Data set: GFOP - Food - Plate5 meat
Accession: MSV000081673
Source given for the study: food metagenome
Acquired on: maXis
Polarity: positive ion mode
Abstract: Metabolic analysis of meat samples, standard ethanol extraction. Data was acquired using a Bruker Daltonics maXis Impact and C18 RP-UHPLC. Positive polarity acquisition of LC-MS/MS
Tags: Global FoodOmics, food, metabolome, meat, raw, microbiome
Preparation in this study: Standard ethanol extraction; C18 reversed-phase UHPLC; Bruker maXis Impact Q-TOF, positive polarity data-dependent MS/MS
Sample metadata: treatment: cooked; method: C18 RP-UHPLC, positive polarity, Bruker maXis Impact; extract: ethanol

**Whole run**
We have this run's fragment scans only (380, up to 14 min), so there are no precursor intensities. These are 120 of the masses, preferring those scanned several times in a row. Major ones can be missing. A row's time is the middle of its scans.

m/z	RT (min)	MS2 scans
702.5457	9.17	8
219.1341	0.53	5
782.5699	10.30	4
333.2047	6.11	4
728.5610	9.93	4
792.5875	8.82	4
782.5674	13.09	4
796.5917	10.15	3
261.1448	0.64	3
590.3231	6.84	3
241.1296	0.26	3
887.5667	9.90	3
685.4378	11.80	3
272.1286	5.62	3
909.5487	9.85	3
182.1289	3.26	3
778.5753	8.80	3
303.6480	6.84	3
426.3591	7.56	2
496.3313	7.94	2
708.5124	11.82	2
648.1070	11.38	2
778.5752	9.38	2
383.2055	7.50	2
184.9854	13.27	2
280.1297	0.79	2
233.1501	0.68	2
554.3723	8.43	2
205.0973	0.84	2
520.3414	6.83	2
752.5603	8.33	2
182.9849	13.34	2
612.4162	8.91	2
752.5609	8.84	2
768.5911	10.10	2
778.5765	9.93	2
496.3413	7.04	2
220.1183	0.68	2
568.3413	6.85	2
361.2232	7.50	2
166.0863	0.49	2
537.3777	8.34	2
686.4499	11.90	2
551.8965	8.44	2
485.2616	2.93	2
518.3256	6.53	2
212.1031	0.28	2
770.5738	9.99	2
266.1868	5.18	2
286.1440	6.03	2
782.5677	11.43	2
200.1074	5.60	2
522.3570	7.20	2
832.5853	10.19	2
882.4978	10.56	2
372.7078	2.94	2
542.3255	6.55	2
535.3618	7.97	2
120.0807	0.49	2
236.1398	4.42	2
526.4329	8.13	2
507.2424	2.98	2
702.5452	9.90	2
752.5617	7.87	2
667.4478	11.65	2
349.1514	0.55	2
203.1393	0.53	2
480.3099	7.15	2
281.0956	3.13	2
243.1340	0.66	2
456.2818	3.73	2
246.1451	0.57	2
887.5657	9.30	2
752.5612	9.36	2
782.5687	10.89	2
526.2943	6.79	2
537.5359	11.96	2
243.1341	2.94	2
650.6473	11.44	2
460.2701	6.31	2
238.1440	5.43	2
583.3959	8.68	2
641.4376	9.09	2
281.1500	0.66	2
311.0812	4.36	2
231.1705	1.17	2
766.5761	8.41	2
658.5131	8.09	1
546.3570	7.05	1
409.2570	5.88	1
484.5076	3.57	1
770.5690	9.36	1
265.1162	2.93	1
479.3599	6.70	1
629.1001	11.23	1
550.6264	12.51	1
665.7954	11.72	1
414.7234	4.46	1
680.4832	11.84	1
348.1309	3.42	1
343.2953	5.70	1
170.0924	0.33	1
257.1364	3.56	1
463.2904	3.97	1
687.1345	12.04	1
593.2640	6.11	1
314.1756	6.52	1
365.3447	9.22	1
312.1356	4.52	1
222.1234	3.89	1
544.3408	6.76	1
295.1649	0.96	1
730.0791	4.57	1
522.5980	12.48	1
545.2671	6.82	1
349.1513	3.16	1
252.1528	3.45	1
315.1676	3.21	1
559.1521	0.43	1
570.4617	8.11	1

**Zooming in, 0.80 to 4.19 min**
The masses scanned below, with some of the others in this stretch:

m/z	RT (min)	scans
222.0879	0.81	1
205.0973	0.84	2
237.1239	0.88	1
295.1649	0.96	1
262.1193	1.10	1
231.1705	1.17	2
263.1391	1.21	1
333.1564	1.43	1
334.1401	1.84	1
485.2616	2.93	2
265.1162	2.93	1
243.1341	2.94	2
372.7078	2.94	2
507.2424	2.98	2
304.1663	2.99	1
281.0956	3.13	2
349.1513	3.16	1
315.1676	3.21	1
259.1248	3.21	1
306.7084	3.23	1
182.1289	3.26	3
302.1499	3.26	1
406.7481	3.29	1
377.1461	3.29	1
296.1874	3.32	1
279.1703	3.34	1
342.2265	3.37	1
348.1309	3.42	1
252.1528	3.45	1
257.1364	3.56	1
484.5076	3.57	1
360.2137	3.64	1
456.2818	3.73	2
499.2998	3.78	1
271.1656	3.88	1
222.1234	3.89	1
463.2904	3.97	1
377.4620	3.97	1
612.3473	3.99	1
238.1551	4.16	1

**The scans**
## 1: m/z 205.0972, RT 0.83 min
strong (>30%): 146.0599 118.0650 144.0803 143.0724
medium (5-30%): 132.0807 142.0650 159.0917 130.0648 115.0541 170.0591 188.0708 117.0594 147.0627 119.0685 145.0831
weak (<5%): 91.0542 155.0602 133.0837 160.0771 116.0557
[M+H]+, C11H12N2O2, NC(Cc1c[nH]c2ccccc12)C(=O)O, Tryptophan [level 2]. Class: Organoheterocyclic compounds / Indoles and derivatives.
Peak assignments:
m/z 91.0542 C7H7+
m/z 115.0541 C9H7+ (loss of C2H6N2O2)
m/z 118.0650 C8H8N+ (piece *c1c[nH]c2ccccc12)
m/z 130.0648 C9H8N+ indolylmethyl (quinolinium)
m/z 132.0807 C9H10N+ (piece *Cc1c[nH]c2ccccc12)
m/z 142.0650 C10H8N+ (loss of CH5NO2)
m/z 143.0724 C10H9N+•
m/z 144.0803 C10H10N+ (loss of CH3NO2)
m/z 146.0599 C9H8NO+ (loss of C2H5NO)
m/z 159.0917 C10H11N2+ tryptophan immonium
m/z 188.0708 C11H10NO2+ (loss of NH3)

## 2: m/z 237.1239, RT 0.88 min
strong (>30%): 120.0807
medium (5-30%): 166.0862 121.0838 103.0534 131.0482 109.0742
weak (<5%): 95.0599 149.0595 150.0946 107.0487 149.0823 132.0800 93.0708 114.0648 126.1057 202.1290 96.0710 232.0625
Ion formula probably C12H17N2O3+. This spectrum alone may not be enough to confirm it. Confidence 0.61.
Peak assignments:
m/z 95.0599 C5H7N2+
m/z 103.0534 C8H7+
m/z 120.0807 C8H10N+
m/z 149.0595 C9H9O2+ (loss of C3H8N2O)
m/z 166.0862 C9H12NO2+ (loss of C3H5NO)
Structure candidates for C12H16N2O3 [M+H]+, most likely first:
17% Ala-phe, CC(N)C(=O)NC(Cc1ccccc1)C(=O)O
3% beta-Ala-Phe, NCCC(=O)NC(Cc1ccccc1)C(=O)O
80% not listed

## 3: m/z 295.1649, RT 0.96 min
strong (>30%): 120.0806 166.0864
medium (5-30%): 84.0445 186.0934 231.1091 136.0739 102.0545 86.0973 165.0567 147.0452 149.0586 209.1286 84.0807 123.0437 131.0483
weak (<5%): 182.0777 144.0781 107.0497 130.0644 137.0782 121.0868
C15H23N2O4+; most likely C15H22N2O4 as [M+H]+. No structure assigned. Confidence 0.76. Likely class: Carboxylic acids and derivatives.
Peak assignments:
m/z 84.0445 C4H6NO+
m/z 84.0807 C5H10N+
m/z 86.0973 C5H12N+
m/z 102.0545 C4H8NO2+
m/z 107.0497 C7H7O+
m/z 120.0806 C8H10N+
m/z 123.0437 C7H7O2+
m/z 130.0644 C9H8N+
m/z 131.0483 C9H7O+
m/z 147.0452 C9H7O2+
m/z 165.0567 C12H7N+•
m/z 166.0864 C9H12NO2+
m/z 209.1286 C11H17N2O2+ (loss of C4H6O2)
Structure candidates for C15H22N2O4 [M+H]+, most likely first:
12% H-Leu-Tyr-OH, CC(C)CC(N)C(=O)NC(Cc1ccc(O)cc1)C(=O)O
3% Ile-Tyr, CCC(C)C(N)C(=O)NC(Cc1ccc(O)cc1)C(=O)O
85% not listed

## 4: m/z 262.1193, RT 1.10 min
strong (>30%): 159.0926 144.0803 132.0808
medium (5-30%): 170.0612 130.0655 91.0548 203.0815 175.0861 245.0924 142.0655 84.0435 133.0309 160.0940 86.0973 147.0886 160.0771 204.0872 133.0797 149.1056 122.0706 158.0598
Likely Trp-gly, NC(Cc1c[nH]c2ccccc12)C(=O)NCC(=O)O or a close isomer (C13H15N3O3, [M+H]+). Confidence 0.87. Likely class: Carboxylic acids and derivatives.
Peak assignments:
m/z 84.0435 C4H6NO+
m/z 86.0973 C5H12N+
m/z 91.0548 C7H7+
m/z 122.0706 C6H8N3+
m/z 130.0655 C9H8N+
m/z 132.0808 C9H10N+
m/z 142.0655 C10H8N+
m/z 144.0803 C10H10N+
m/z 158.0598 C10H8NO+
m/z 159.0926 C10H11N2+
m/z 175.0861 C10H11N2O+ (loss of C3H5NO2)
m/z 203.0815 C11H11N2O2+ (loss of C2H5NO)
m/z 245.0924 C13H13N2O3+ (loss of NH3)

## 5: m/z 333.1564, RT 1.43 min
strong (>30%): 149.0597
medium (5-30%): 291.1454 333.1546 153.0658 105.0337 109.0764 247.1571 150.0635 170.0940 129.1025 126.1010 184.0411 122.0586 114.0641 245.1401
Ion formula probably C16H21N4O4+. This scan alone may not settle the call. Confidence 0.85.
Peak assignments:
m/z 105.0337 C7H5O+
m/z 109.0764 C6H9N2+
m/z 129.1025 C6H13N2O+
m/z 149.0597 C9H9O2+
m/z 153.0658 C7H9N2O2+
m/z 245.1401 C13H17N4O+ (loss of C3H4O3)
m/z 247.1571 C15H21NO2+•
m/z 291.1454 C14H19N4O3+ (loss of C2H2O)
m/z 333.1546 C16H21N4O4+ precursor

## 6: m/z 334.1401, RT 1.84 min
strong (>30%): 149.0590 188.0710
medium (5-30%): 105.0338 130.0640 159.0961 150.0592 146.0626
Candidate ion formulas, none certain: C16H20N3O5+, score 0.32. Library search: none.

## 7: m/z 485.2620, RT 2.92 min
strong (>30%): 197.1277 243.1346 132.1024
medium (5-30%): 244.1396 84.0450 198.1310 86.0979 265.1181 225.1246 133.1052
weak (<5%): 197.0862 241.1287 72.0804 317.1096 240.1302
Ion formula probably C22H37N4O8+. Confidence 0.90.
Peak assignments:
m/z 72.0804 C4H10N+
m/z 84.0450 C4H6NO+
m/z 132.1024 C6H14NO2+
m/z 197.1277 C10H17N2O2+
m/z 241.1287 C9H21O7+
m/z 243.1346 C11H19N2O4+
m/z 265.1181 C13H17N2O4+
m/z 317.1096 C11H17N4O7+

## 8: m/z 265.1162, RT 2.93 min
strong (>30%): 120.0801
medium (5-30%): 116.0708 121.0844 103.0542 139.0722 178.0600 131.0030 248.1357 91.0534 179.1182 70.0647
C11H18N2NaO4+; most likely C11H18N2O4 as [M+Na]+. No structure assigned. Another ion of the same compound would help confirm this. Confidence 0.75.
Peak assignments:
m/z 70.0647 C4H8N+
m/z 91.0534 C7H7+
m/z 103.0542 C8H7+
m/z 116.0708 C5H10NO2+
m/z 120.0801 C8H10N+
m/z 179.1182 C10H15N2O+ (loss of CH3NaO3)

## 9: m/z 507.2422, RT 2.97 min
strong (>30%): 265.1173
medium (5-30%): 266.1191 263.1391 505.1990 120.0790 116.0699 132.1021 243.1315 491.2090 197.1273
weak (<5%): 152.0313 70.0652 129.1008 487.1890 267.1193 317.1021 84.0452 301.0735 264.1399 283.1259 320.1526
Appears at about the same time as scan 8, and the two masses fit one molecule, C11H18N2O4, as [M+Na]+ there and [2M+Na]+ here. So this ion is probably C22H36N4NaO8+.

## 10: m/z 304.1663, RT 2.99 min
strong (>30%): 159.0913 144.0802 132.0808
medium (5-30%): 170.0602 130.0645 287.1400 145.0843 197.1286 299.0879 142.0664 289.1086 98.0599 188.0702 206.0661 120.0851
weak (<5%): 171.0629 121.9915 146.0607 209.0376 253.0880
Likely tryptophylvaline, CC(C)C(NC(=O)C(N)Cc1c[nH]c2ccccc12)C(=O)O or a close isomer (C16H21N3O3, [M+H]+). Confidence 0.70. Likely class: Carboxylic acids and derivatives.
Peak assignments:
m/z 98.0599 C5H8NO+
m/z 130.0645 C9H8N+
m/z 132.0808 C9H10N+
m/z 144.0802 C10H10N+
m/z 146.0607 C9H8NO+
m/z 159.0913 C10H11N2+
m/z 170.0602 C11H8NO+
m/z 188.0702 C11H10NO2+
m/z 197.1286 C10H17N2O2+
m/z 287.1400 C16H19N2O3+ (loss of NH3)

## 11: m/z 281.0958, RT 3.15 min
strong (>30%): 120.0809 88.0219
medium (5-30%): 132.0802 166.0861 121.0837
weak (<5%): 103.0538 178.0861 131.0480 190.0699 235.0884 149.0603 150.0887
Likely 3-phenyl-2-(1,3-thiazolidine-4-carbonylamino)propanoic acid, O=C(O)C(Cc1ccccc1)NC(=O)C1CSCN1 or a close isomer (C13H16N2O3S, [M+H]+). Confidence 0.72. Likely class: Carboxylic acids and derivatives.
Peak assignments:
m/z 88.0219 C3H6NS+
m/z 103.0538 C8H7+
m/z 120.0809 C8H10N+
m/z 132.0802 C9H10N+
m/z 166.0861 C9H12NO2+
m/z 178.0861 C10H12NO2+

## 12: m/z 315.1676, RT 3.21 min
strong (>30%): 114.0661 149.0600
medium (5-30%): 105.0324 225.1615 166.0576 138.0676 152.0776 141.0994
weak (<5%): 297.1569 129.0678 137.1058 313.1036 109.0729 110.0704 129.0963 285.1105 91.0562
Small ions: 114.0661 C4H8N3O+. Candidate ion formulas, none certain: C13H23N4O5+, score 0.09. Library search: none.

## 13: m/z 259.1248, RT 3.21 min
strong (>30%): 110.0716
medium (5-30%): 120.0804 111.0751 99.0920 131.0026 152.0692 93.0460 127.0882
Small ions: 120.0804 C8H10N+, 99.0920 C5H11N2+. Often a marker: 120.0804 (phenylalanine immonium); isomers are possible. No formula scored well. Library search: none.

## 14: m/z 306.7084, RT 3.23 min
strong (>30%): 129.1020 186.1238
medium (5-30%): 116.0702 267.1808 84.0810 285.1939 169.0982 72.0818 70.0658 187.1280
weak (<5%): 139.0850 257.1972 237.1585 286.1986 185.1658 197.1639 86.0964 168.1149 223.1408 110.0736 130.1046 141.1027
Small ions: 84.0810 C5H10N+. Often a marker: 84.0810 (lysine or pipecolate immonium); isomers are possible. No formula scored well. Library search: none.

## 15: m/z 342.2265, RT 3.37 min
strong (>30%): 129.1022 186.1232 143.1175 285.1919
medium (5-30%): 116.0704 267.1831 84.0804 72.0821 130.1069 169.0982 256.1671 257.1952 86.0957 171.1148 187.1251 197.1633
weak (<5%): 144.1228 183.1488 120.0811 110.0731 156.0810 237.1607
Small ions: 129.1022 C6H13N2O+, 116.0704 C5H10NO2+, 84.0804 C5H10N+. No formula scored well. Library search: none.

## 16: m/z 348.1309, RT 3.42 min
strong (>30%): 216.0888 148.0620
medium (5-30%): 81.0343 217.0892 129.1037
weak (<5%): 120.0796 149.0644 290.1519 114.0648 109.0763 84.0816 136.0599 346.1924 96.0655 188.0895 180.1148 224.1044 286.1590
[M+H]+ of C15H17N5O5; best candidate, uncertain: Kinetin Riboside, OCC1OC(n2cnc3c(NCc4ccco4)ncnc32)C(O)C1O. Confidence 0.60.
Peak assignments:
m/z 81.0343 C5H5O+
m/z 84.0816 C5H10N+
m/z 109.0763 C6H9N2+
m/z 136.0599 C4H10NO4+
m/z 148.0620 C6H6N5+
m/z 216.0888 C10H10N5O+
Structure candidates for C15H17N5O5 [M+H]+, most likely first:
60% Kinetin Riboside, OCC1OC(n2cnc3c(NCc4ccco4)ncnc32)C(O)C1O
5% OCC1OC(n2ncc3c(NCc4ccco4)ncnc32)C(O)C1O
3% OCC1OC(n2cnc3c(NCc4ccoc4)ncnc32)C(O)C1O
3% OCC1OC(n2cnc3c(NCc4ccco4)nncc32)C(O)C1O
29% not listed

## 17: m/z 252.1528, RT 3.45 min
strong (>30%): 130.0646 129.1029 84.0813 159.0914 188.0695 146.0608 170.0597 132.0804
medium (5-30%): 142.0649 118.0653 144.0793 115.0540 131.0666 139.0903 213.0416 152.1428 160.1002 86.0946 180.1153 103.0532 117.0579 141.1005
Small ions: 132.0804 C9H10N+, 118.0653 C8H8N+, 84.0813 C5H10N+. Often a marker: 84.0813 (lysine or pipecolate immonium); isomers are possible. No formula scored well. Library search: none.

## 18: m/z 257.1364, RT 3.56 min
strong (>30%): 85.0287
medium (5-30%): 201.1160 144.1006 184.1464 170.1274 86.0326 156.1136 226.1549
Small ions: 156.1136 C7H14N3O+. Candidate ion formulas, none certain: C9H17N6O3+, score 0.37. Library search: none.

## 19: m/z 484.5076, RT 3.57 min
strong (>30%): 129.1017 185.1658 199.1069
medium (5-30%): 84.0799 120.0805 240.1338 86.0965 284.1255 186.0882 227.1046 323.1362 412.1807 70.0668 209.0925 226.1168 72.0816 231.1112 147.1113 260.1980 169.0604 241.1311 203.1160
Small ions: 169.0604 C7H9N2O3+, 120.0805 C8H10N+, 86.0965 C5H12N+. Often a marker: 120.0805 (phenylalanine immonium), 86.0965 (leucine or isoleucine immonium); isomers are possible. No formula scored well. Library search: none.

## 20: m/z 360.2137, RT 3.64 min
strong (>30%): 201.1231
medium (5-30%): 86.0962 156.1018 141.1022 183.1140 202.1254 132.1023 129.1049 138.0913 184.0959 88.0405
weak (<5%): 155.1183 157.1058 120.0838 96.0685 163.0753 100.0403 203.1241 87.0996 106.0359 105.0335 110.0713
C16H30N3O6+; most likely C16H29N3O6 as [M+H]+. No structure assigned. Confidence 0.97. Likely class: Polypeptides.
Peak assignments:
m/z 86.0962 C5H12N+
m/z 132.1023 C6H14NO2+
m/z 138.0913 C8H12NO+
m/z 141.1022 C7H13N2O+
m/z 155.1183 C8H15N2O+
m/z 156.1018 C8H14NO2+
m/z 201.1231 C9H17N2O3+
Structure candidates for C16H29N3O6 [M+H]+, most likely first:
11% Asp-Ile-Ile, CCC(C)C(NC(=O)C(NC(=O)C(N)CC(=O)O)C(C)CC)C(=O)O
8% Asp-Leu-Ile, CCC(C)C(NC(=O)C(CC(C)C)NC(=O)C(N)CC(=O)O)C(=O)O
7% Asp-Leu-Leu, CC(C)CC(NC(=O)C(CC(C)C)NC(=O)C(N)CC(=O)O)C(=O)O
7% Asp-Ile-Leu, CCC(C)C(NC(=O)C(N)CC(=O)O)C(=O)NC(CC(C)C)C(=O)O
67% not listed

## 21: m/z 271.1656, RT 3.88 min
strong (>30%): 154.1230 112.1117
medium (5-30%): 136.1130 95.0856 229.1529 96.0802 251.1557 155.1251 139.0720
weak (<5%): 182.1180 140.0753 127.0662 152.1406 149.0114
C13H23N2O4+; most likely C13H22N2O4 as [M+H]+. No structure assigned. Confidence 0.71. Likely class: Carboxylic acids and derivatives.
Peak assignments:
m/z 95.0856 C7H11+
m/z 96.0802 C6H10N+
m/z 112.1117 C7H14N+
m/z 136.1130 C9H14N+
m/z 139.0720 C3H11N2O4+
m/z 154.1230 C9H16NO+

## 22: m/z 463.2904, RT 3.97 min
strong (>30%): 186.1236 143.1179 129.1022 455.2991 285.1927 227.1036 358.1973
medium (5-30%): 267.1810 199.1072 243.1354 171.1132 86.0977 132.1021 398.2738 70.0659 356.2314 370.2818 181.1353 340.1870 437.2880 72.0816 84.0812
Small ions: 171.1132 C8H15N2O2+, 143.1179 C7H15N2O+, 132.1021 C6H14NO2+, 129.1022 C6H13N2O+, 84.0812 C5H10N+. No formula scored well. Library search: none.

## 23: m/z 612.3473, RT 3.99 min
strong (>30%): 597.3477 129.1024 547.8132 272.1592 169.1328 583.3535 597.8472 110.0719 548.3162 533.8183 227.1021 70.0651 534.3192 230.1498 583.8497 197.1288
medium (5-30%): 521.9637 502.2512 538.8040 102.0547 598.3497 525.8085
Small ions: 129.1024 C6H13N2O+, 102.0547 C4H8NO2+, 70.0651 C4H8N+. Often a marker: 70.0651 (proline immonium); isomers are possible. No formula scored well. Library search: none.

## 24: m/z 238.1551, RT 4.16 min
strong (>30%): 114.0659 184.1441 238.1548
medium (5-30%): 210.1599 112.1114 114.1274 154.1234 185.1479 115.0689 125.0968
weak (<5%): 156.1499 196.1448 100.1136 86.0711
Neutral losses: CO to 210.1599. Small ions: 114.1274 C7H16N+, 114.0659 C4H8N3O+. Candidate ion formulas, none certain: C12H20N3O2+, score 0.20. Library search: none.

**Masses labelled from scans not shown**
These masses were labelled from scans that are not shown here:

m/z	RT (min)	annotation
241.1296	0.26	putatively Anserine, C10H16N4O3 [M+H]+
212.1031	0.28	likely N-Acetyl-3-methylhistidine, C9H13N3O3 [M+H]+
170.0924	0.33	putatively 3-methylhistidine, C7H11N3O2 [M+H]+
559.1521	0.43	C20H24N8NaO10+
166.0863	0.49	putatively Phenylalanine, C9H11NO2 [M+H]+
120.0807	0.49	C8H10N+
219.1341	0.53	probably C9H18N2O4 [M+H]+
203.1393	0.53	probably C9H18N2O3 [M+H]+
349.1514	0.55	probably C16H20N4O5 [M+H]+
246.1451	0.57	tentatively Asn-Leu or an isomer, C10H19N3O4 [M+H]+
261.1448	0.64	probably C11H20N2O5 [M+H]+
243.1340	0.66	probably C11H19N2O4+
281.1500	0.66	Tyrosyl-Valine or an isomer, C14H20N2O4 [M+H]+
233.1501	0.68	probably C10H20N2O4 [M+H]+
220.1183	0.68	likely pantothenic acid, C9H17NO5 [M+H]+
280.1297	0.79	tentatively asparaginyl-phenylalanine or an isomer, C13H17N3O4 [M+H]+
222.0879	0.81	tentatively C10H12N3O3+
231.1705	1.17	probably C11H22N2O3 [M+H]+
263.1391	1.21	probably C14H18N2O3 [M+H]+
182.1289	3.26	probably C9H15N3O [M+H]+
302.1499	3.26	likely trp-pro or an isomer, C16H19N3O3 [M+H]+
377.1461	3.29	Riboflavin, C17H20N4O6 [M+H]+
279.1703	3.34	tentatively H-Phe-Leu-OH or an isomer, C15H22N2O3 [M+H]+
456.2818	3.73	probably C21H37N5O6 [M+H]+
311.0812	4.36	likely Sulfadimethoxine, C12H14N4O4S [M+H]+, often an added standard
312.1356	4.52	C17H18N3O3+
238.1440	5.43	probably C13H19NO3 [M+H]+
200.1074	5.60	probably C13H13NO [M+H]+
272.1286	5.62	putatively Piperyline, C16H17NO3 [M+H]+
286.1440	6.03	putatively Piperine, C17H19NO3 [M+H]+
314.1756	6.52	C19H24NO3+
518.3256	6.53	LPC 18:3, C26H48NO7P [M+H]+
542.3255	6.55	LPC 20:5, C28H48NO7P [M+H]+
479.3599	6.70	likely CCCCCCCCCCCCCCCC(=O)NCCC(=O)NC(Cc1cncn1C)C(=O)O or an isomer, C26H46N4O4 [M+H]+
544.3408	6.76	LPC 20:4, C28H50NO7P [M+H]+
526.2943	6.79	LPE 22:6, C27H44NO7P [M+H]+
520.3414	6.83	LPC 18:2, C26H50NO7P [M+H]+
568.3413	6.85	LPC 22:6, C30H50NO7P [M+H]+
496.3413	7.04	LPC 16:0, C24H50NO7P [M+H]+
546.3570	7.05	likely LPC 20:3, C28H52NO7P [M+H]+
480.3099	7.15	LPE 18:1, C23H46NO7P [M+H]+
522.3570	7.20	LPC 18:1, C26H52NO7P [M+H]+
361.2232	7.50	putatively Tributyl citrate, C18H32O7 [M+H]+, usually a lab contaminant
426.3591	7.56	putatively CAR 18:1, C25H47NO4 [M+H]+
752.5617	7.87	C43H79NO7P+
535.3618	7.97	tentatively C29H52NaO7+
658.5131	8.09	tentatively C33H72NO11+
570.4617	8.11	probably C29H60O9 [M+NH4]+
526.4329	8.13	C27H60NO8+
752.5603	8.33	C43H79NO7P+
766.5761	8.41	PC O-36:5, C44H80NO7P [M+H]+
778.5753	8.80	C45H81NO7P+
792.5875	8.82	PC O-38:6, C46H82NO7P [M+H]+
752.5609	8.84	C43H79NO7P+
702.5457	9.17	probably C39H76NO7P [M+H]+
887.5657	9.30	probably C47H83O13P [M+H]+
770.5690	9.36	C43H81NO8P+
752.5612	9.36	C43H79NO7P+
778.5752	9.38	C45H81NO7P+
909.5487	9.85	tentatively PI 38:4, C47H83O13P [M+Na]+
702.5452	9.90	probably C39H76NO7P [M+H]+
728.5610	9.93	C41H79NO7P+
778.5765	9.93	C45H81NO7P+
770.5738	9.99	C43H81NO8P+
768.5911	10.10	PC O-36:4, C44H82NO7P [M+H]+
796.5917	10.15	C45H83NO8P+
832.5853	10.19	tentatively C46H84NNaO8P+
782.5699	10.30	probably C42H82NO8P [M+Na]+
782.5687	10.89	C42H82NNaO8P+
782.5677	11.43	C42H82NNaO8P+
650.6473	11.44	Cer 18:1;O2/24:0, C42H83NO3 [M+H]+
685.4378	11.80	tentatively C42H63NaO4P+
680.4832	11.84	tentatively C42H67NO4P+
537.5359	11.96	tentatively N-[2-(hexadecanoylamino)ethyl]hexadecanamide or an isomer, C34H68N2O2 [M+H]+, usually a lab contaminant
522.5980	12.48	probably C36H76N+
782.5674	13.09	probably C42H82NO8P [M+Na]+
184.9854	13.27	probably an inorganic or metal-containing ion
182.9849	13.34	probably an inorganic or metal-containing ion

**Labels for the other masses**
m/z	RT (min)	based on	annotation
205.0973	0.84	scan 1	putatively Tryptophan, C11H12N2O2 [M+H]+
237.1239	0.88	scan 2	tentatively C12H17N2O3+
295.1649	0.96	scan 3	probably C15H22N2O4 [M+H]+
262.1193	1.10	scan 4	likely Trp-gly or an isomer, C13H15N3O3 [M+H]+
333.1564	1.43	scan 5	tentatively C16H21N4O4+
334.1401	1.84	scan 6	unlabelled
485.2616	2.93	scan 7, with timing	probably [2M+H]+ of the molecule that gives 265.1162 (C11H18N2O4)
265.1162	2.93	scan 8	probably C11H18N2O4 [M+Na]+
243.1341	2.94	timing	probably [M+H]+ of the molecule that gives 265.1162 (C11H18N2O4)
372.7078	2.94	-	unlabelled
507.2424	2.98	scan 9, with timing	probably [2M+Na]+ of the molecule that gives 265.1162 (C11H18N2O4)
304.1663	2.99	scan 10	likely tryptophylvaline or an isomer, C16H21N3O3 [M+H]+
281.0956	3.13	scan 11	likely 3-phenyl-2-(1,3-thiazolidine-4-carbonylamino)propanoic acid or an isomer, C13H16N2O3S [M+H]+
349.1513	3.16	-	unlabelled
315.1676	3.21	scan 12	unlabelled
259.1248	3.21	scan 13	unlabelled
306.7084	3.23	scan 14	unlabelled
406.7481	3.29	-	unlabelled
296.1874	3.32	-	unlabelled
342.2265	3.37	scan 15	unlabelled
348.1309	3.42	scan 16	tentatively Kinetin Riboside, C15H17N5O5 [M+H]+
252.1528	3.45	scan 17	unlabelled
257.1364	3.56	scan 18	unlabelled
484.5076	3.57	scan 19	unlabelled
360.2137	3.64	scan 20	probably C16H29N3O6 [M+H]+
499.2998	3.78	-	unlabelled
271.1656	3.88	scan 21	probably C13H22N2O4 [M+H]+
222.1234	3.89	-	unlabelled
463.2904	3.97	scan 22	unlabelled
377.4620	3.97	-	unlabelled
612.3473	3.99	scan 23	unlabelled
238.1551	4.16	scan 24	unlabelled
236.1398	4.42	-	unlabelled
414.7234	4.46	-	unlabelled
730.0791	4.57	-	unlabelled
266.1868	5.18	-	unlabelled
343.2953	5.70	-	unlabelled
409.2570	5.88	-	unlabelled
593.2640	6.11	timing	probably [2M+Na]+ of the molecule that gives 286.1440 (putatively Piperine)
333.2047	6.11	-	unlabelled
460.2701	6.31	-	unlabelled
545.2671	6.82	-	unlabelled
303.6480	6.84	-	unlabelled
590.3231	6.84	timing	probably [M+Na]+ of the molecule that gives 568.3413 (LPC 22:6)
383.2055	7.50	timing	probably [M+Na]+ of the molecule that gives 361.2232 (putatively Tributyl citrate), usually a lab contaminant
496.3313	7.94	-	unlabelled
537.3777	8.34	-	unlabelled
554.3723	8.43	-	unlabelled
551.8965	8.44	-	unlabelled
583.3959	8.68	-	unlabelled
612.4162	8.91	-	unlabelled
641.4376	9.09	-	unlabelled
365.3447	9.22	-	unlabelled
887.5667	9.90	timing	probably [M+H]+ of the molecule that gives 909.5487 (tentatively PI 38:4)
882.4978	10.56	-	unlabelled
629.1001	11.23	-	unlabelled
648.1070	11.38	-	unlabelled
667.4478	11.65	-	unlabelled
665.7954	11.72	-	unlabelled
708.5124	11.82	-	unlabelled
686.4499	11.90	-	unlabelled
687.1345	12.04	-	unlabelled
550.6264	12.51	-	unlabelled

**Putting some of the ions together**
- At 2.93 min, 4 masses probably come from one molecule, C11H18N2O4: 265.1162 [M+Na]+, 243.1341 [M+H]+, 485.2616 [2M+H]+ and 507.2424 [2M+Na]+.
- At 6.03 min, 2 masses probably come from one molecule, putatively Piperine (C17H19NO3): 286.1440 [M+H]+ and 593.2640 [2M+Na]+.
- At 6.85 min, 2 masses probably come from one molecule, LPC 22:6 (C30H50NO7P): 568.3413 [M+H]+ and 590.3231 [M+Na]+.
- At 7.50 min, 2 masses probably come from one molecule, putatively Tributyl citrate (C18H32O7), usually a lab contaminant: 361.2232 [M+H]+ and 383.2055 [M+Na]+.
- At 9.85 min, 2 masses probably come from one molecule, tentatively PI 38:4 (C47H83O13P): 909.5487 [M+Na]+ and 887.5667 [M+H]+.